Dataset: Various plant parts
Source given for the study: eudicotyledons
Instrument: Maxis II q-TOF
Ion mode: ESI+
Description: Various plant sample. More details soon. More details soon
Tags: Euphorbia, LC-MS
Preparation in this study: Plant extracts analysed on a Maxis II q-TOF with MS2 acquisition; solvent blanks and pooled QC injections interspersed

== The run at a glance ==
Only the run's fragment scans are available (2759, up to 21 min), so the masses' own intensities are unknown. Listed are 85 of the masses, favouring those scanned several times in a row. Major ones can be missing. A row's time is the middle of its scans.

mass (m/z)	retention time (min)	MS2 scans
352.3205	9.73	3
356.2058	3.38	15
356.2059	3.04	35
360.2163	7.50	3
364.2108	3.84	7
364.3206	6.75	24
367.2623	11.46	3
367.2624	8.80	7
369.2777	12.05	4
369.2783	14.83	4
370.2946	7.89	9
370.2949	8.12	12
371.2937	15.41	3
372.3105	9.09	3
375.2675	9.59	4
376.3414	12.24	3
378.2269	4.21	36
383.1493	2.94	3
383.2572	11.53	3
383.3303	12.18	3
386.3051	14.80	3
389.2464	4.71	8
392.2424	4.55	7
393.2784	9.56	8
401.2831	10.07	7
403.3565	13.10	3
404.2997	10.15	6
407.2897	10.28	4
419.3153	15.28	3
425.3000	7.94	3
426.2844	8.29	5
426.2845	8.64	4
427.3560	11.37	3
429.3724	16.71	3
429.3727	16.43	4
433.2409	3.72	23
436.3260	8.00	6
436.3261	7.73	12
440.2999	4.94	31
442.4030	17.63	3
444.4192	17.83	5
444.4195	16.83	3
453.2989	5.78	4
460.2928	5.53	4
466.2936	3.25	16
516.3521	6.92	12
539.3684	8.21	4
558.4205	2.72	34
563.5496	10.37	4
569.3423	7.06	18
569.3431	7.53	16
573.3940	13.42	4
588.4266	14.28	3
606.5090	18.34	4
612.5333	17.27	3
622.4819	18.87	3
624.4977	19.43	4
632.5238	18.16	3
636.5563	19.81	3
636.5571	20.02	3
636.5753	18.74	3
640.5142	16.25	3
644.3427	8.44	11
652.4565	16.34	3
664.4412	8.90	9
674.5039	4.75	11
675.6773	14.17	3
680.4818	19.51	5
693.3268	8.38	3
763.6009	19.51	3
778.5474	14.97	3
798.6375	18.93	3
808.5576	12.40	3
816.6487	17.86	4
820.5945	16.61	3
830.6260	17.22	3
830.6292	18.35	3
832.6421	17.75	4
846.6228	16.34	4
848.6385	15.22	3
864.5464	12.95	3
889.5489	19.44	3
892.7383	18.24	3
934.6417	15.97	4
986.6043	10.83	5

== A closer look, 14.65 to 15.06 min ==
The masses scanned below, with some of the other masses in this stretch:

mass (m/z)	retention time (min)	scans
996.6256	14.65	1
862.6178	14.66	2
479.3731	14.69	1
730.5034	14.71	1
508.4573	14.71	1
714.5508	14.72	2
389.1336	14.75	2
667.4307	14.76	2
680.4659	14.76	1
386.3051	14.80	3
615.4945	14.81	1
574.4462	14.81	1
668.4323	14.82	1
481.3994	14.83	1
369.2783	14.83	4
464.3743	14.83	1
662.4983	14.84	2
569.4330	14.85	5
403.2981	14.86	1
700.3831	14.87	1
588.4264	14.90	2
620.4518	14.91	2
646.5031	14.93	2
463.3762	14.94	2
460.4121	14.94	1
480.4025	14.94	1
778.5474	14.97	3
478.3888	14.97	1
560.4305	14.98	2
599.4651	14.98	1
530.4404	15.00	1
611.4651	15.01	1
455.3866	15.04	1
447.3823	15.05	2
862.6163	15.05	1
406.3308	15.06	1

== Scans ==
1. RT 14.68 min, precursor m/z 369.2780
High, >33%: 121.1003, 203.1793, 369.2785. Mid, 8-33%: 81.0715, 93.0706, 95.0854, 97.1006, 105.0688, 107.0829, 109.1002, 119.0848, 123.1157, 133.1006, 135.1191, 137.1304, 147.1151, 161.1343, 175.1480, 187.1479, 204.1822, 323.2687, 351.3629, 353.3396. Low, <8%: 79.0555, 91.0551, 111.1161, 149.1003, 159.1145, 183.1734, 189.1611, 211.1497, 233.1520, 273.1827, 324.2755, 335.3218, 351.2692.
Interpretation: Ion formula probably C25H37O2+. (p = 0.81).
Fragment ions:
- 95.0854: C7H11+
- 97.1006: C7H13+
- 105.0688: C8H9+
- 109.1002: C8H13+
- 111.1161: C8H15+
- 119.0848: C9H11+
- 183.1734: C12H23O+
- 187.1479: C14H19+
- 203.1793: C15H23+
- 233.1520: C15H21O2+
- 273.1827: C18H25O2+ loss of C7H12
- 369.2785: precursor

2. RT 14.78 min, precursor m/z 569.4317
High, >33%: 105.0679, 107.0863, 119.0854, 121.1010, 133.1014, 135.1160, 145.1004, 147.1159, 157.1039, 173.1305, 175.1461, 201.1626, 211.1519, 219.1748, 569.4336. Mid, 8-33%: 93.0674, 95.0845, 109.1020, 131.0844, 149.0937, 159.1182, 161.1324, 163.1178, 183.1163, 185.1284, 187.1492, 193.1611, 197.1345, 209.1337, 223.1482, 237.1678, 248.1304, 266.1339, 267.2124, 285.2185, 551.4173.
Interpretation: Low-mass fragments fit 145.1004 C11H13+, 131.0844 C10H11+, 119.0854 C9H11+, 95.0845 C7H11+. No formula scored well. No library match.

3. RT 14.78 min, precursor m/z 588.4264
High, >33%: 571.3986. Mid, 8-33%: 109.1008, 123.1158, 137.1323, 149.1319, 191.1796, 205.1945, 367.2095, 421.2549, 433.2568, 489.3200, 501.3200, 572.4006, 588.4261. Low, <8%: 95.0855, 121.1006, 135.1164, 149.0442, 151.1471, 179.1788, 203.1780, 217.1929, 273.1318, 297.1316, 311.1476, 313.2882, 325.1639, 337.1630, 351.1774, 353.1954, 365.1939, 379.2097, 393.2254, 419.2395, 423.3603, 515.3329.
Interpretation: Losses from the precursor: NH3 to 571.3986. Tentative formulas, best first: C35H58NO6+ 0.52. If right, neutral C35H54O6, [M+NH4]+. If C35H58NO6+: fragment formulas: 571.3986 C35H55O6+, 515.3329 C31H47O6+, 501.3200 C30H45O6+, 489.3200 C29H45O6+, 433.2568 C25H37O6+, 423.3603 C30H47O+, 421.2549 C24H37O6+, 419.2395 C24H35O6+, 393.2254 C22H33O6+, 379.2097 C21H31O6+, 367.2095 C20H31O6+, 365.1939 C20H29O6+, 353.1954 C19H29O6+, 351.1774 C19H27O6+, 337.1630 C18H25O6+, 325.1639 C17H25O6+, 313.2882 C23H37+, 311.1476 C16H23O6+, 297.1316 C15H21O6+, 273.1318 C13H21O6+, 205.1945 C15H25+, 203.1780 C15H23+, 191.1796 C14H23+, 179.1788 C13H23+, 151.1471 C11H19+, 149.0442 C5H9O5+, 137.1323 C10H17+, 109.1008 C8H13+, 95.0855 C7H11+. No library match.

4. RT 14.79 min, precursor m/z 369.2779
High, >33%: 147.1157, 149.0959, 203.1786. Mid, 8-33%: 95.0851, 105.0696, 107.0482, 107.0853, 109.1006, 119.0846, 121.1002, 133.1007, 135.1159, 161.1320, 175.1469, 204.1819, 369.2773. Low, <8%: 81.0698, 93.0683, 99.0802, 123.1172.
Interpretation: Ion formula probably C25H37O2+. (p = 0.81).
Fragment ions:
- 81.0698: C6H9+
- 95.0851: C7H11+
- 99.0802: C6H11O+
- 105.0696: C8H9+
- 107.0482: C7H7O+
- 107.0853: C8H11+
- 109.1006: C8H13+
- 119.0846: C9H11+
- 149.0959: C10H13O+
- 203.1786: C15H23+
- 369.2773: precursor

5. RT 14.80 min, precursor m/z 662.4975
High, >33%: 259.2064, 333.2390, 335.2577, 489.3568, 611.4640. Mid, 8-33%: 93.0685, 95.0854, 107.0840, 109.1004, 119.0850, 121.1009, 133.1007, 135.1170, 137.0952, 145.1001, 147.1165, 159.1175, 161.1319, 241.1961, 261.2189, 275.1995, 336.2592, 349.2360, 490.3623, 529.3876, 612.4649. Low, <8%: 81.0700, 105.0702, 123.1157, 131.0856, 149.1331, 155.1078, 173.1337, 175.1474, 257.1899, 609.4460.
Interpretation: Ion formula probably C39H68NO7+.
Fragment ions:
- 81.0700: C6H9+
- 95.0854: C7H11+
- 105.0702: C8H9+
- 109.1004: C8H13+
- 119.0850: C9H11+
- 131.0856: C10H11+
- 137.0952: C9H13O+
- 145.1001: C11H13+
- 257.1899: C18H25O+
- 275.1995: C18H27O2+
- 335.2577: C21H35O3+
- 349.2360: C21H33O4+
- 489.3568: C30H49O5+
- 529.3876: C33H53O5+

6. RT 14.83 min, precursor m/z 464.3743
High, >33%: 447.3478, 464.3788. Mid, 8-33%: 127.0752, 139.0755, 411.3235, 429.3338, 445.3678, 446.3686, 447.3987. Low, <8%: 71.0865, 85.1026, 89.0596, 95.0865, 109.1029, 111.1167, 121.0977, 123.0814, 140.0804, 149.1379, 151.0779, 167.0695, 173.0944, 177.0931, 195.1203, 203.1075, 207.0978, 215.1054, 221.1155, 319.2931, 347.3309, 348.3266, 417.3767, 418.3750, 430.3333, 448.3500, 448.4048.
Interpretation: Losses from the precursor: NH3 to 447.3478. Low-mass fragments fit 139.0755 C8H11O2+, 127.0752 C7H11O2+, 111.1167 C8H15+, 89.0596 C4H9O2+. No formula scored well. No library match.

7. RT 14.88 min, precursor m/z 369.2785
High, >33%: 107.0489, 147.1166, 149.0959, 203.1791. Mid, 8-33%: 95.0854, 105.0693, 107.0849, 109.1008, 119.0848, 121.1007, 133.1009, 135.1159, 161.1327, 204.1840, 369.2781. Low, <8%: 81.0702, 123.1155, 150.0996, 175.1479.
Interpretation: Ion formula probably C25H37O2+. (p = 0.81).
Fragment ions:
- 81.0702: C6H9+
- 95.0854: C7H11+
- 105.0693: C8H9+
- 107.0489: C7H7O+
- 107.0849: C8H11+
- 109.1008: C8H13+
- 119.0848: C9H11+
- 149.0959: C10H13O+
- 203.1791: C15H23+
- 369.2781: precursor

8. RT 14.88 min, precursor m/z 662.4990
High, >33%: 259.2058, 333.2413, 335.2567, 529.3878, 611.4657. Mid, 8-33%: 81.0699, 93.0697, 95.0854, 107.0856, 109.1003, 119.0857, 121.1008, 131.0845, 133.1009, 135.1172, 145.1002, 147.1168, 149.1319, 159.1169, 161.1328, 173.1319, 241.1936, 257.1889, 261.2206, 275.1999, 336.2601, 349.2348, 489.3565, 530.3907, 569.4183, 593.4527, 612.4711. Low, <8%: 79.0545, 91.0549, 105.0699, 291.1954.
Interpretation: Ion formula probably C39H68NO7+.
Fragment ions:
- 79.0545: C6H7+
- 81.0699: C6H9+
- 91.0549: C7H7+
- 93.0697: C7H9+
- 95.0854: C7H11+
- 105.0699: C8H9+
- 107.0856: C8H11+
- 109.1003: C8H13+
- 119.0857: C9H11+
- 131.0845: C10H11+
- 145.1002: C11H13+
- 159.1169: C12H15+
- 241.1936: C18H25+
- 257.1889: C18H25O+
- 259.2058: C18H27O+
- 261.2206: C18H29O+
- 275.1999: C18H27O2+
- 291.1954: C18H27O3+
- 333.2413: C21H33O3+
- 335.2567: C21H35O3+
- 349.2348: C21H33O4+
- 489.3565: C30H49O5+
- 529.3878: C33H53O5+
- 569.4183: C36H57O5+

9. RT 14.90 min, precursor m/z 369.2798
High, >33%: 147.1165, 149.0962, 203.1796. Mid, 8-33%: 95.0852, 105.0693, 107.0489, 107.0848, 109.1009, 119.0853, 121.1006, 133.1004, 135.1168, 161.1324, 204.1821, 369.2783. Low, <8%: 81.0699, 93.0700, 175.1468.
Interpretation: Ion formula probably C25H37O2+. (p = 0.81).
Fragment ions:
- 81.0699: C6H9+
- 93.0700: C7H9+
- 95.0852: C7H11+
- 105.0693: C8H9+
- 107.0489: C7H7O+
- 107.0848: C8H11+
- 109.1009: C8H13+
- 119.0853: C9H11+
- 149.0962: C10H13O+
- 203.1796: C15H23+
- 369.2783: precursor

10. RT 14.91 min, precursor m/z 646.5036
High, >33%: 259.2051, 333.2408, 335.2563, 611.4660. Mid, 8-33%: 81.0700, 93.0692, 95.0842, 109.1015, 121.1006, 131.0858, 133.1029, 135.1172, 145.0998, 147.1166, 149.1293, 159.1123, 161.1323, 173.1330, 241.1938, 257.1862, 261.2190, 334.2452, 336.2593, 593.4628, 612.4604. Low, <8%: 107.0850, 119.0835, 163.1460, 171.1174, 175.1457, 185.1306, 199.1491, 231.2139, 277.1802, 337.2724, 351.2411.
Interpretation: Ion formula probably C39H68NO6+.
Fragment ions:
- 81.0700: C6H9+
- 93.0692: C7H9+
- 107.0850: C8H11+
- 109.1015: C8H13+
- 131.0858: C10H11+
- 145.0998: C11H13+
- 241.1938: C18H25+
- 259.2051: C18H27O+
- 277.1802: C17H25O3+
- 333.2408: C21H33O3+
- 335.2563: C21H35O3+
- 337.2724: C21H37O3+
- 611.4660: C39H63O5+ loss of H2O + NH3
- 612.4604: C38H62NO5+

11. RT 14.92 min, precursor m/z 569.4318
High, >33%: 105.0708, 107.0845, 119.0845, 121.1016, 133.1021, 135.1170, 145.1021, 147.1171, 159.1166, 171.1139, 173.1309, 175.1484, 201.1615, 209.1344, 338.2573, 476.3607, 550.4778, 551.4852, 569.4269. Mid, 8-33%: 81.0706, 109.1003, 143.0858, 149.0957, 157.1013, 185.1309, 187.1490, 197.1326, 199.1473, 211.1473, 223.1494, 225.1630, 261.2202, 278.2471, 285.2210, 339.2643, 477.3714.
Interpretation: Low-mass fragments fit 159.1166 C12H15+, 157.1013 C12H13+, 149.0957 C10H13O+, 143.0858 C11H11+, 119.0845 C9H11+, 109.1003 C8H13+, 107.0845 C8H11+. No formula scored well. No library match.

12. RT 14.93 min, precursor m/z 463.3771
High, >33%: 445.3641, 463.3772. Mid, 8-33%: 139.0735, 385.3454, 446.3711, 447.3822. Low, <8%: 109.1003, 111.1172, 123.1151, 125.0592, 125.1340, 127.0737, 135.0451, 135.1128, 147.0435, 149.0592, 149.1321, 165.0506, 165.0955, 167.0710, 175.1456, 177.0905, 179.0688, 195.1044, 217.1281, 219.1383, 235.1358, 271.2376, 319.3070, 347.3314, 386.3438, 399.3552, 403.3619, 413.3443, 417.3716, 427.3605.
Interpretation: Ion C29H51O4+, likely [M+H]+ of C29H50O4; structure open.

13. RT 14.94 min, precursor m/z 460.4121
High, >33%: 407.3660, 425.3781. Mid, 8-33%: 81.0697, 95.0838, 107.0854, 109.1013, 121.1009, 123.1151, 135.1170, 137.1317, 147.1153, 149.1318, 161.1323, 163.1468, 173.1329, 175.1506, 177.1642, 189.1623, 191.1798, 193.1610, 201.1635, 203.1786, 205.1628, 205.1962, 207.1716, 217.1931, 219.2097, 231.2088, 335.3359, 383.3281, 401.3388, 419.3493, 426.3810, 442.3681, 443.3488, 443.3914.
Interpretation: Ion C30H54NO2+, likely [M+NH4]+ of C30H50O2; structure open. A better scan would help confirm this. (p = 0.84).
Fragment ions:
- 81.0697: C6H9+
- 107.0854: C8H11+
- 109.1013: C8H13+
- 137.1317: C10H17+
- 163.1468: C12H19+
- 189.1623: C14H21+
- 201.1635: C15H21+
- 203.1786: C15H23+
- 219.2097: C16H27+
- 231.2088: C17H27+
- 383.3281: C27H43O+
- 401.3388: C27H45O2+ loss of C3H9N
- 407.3660: C30H47+ loss of 2 H2O + NH3
- 425.3781: C30H49O+ loss of H2O + NH3

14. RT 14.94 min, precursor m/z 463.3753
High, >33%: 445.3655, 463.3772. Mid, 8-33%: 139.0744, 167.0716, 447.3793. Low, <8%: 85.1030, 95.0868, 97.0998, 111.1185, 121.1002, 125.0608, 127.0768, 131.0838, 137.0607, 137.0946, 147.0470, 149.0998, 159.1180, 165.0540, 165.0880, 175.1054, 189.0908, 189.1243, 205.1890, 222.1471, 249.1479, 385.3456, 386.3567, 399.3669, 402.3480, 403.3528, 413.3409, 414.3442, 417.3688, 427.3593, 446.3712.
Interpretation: Ion formula C29H51O4+; adduct and structure open. A better scan would help confirm this. (p = 0.93).
Fragment ions:
- 137.0946: C9H13O+
- 139.0744: C8H11O2+
- 165.0540: C9H9O3+
- 189.0908: C12H13O2+
- 249.1479: C15H21O3+
- 385.3456: C27H45O+ loss of C2H6O3
- 413.3409: C28H45O2+
- 445.3655: C29H49O3+ loss of H2O
- 463.3772: precursor
Chance of each structure for C29H50O4 [M+H]+:
- 0.16 Alpha-Tocospiro A, CC(=O)C1(O)C(C)=C(C)C(=O)C12CCC(C)(CCCC(C)CCCC(C)CCCC(C)C)O2
- 0.04 CC1=C2CCC(C)(CCCC(C)CCCC(C)CCCC(C)C)OC23OC3(C)C(C)(O)C1=O
- 0.80 not listed

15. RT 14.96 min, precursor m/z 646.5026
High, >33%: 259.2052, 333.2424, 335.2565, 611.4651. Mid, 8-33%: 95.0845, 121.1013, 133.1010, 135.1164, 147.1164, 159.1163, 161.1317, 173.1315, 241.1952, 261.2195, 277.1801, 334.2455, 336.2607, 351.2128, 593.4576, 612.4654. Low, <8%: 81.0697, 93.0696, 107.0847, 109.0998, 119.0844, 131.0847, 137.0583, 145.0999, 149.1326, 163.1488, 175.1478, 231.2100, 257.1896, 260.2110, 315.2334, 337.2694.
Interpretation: Ion formula probably C39H68NO6+.
Fragment ions:
- 81.0697: C6H9+
- 93.0696: C7H9+
- 95.0845: C7H11+
- 107.0847: C8H11+
- 109.0998: C8H13+
- 119.0844: C9H11+
- 131.0847: C10H11+
- 137.0583: C8H9O2+
- 145.0999: C11H13+
- 159.1163: C12H15+
- 231.2100: C17H27+
- 241.1952: C18H25+
- 257.1896: C18H25O+
- 259.2052: C18H27O+
- 261.2195: C18H29O+
- 277.1801: C17H25O3+
- 333.2424: C21H33O3+
- 335.2565: C21H35O3+
- 611.4651: C39H63O5+ loss of H2O + NH3

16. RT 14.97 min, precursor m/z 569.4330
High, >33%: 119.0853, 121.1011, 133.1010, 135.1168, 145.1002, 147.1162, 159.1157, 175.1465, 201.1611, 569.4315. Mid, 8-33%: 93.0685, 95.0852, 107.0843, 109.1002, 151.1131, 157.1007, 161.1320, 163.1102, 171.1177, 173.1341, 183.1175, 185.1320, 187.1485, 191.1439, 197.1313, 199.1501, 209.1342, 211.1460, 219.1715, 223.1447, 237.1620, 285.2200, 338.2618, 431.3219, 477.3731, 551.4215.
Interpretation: [M+H]+ of C40H56O2; a weak lead is Zeaxanthin, CC(C=CC=C(C)C=CC1=C(C)CC(O)CC1(C)C)=CC=CC=C(C)C=CC=C(C)C=CC1=C(C)CC(O)CC1(C)C or something close to it. (p = 0.63).
Fragment ions:
- 95.0852: C7H11+
- 107.0843: C8H11+
- 109.1002: C8H13+
- 119.0853: C9H11+
- 145.1002: C11H13+
- 157.1007: C12H13+
- 159.1157: C12H15+
- 185.1320: C14H17+
- 197.1313: C15H17+
- 237.1620: C18H21+
- 285.2200: C20H29O+
- 477.3731: C33H49O2+ loss of C7H8
- 551.4215: C40H55O+ loss of H2O
- 569.4315: precursor
Chance of each structure for C40H56O2 [M+H]+:
- 0.48 Zeaxanthin, CC(C=CC=C(C)C=CC1=C(C)CC(O)CC1(C)C)=CC=CC=C(C)C=CC=C(C)C=CC1=C(C)CC(O)CC1(C)C
- 0.52 not listed

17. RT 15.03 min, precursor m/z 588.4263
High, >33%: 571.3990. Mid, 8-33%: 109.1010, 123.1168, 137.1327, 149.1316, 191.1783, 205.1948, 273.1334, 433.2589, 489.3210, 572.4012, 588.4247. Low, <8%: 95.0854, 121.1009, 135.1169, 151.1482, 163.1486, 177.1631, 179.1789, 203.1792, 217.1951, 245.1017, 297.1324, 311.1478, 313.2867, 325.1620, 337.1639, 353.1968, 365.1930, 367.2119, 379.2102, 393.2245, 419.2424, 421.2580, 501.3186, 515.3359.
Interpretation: Losses from the precursor: NH3 to 571.3990. Low-mass fragments fit 137.1327 C10H17+, 109.1010 C8H13+, 95.0854 C7H11+. Tentative formulas, best first: C35H58NO6+ 0.48. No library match.

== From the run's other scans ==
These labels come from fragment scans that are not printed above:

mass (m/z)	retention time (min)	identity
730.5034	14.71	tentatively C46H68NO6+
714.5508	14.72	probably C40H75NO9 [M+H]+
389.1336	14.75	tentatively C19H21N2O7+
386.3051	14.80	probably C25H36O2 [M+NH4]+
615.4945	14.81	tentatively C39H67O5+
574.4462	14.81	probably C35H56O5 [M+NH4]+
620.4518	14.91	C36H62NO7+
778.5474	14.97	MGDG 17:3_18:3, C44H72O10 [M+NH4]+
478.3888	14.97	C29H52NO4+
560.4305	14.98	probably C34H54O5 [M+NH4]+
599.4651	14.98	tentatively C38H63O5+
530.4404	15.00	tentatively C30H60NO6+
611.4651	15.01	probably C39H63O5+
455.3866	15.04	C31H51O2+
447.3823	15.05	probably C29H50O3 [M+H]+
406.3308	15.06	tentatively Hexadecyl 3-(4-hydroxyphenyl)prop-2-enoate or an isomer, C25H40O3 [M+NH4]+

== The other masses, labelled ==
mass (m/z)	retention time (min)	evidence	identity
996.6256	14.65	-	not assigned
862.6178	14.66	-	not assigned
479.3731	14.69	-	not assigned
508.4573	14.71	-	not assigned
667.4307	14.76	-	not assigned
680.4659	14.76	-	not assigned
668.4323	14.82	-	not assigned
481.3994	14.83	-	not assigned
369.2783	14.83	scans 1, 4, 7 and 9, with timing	probably [M+H]+ of the molecule that gives 386.3051 (C25H36O2)
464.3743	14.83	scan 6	not assigned
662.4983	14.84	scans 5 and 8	tentatively C39H68NO7+
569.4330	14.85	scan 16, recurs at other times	tentatively Zeaxanthin or an isomer, C40H56O2 [M+H]+ (perhaps background, or a peak's tail)
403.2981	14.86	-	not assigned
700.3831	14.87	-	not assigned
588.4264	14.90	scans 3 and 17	not assigned
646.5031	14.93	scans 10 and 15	tentatively C39H68NO6+
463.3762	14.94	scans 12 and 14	probably C29H50O4 [M+H]+
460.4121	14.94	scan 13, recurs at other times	probably C30H50O2 [M+NH4]+ (perhaps background, or a peak's tail)
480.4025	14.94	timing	probably [M+NH4]+ of the molecule that gives 463.3762 (C29H50O4)
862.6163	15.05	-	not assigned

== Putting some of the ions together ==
- At 14.80 min, 2 masses probably come from one molecule, C25H36O2: 386.3051 [M+NH4]+ and 369.2783 [M+H]+.
- At 14.94 min, 2 masses probably come from one molecule, C29H50O4: 463.3762 [M+H]+ and 480.4025 [M+NH4]+.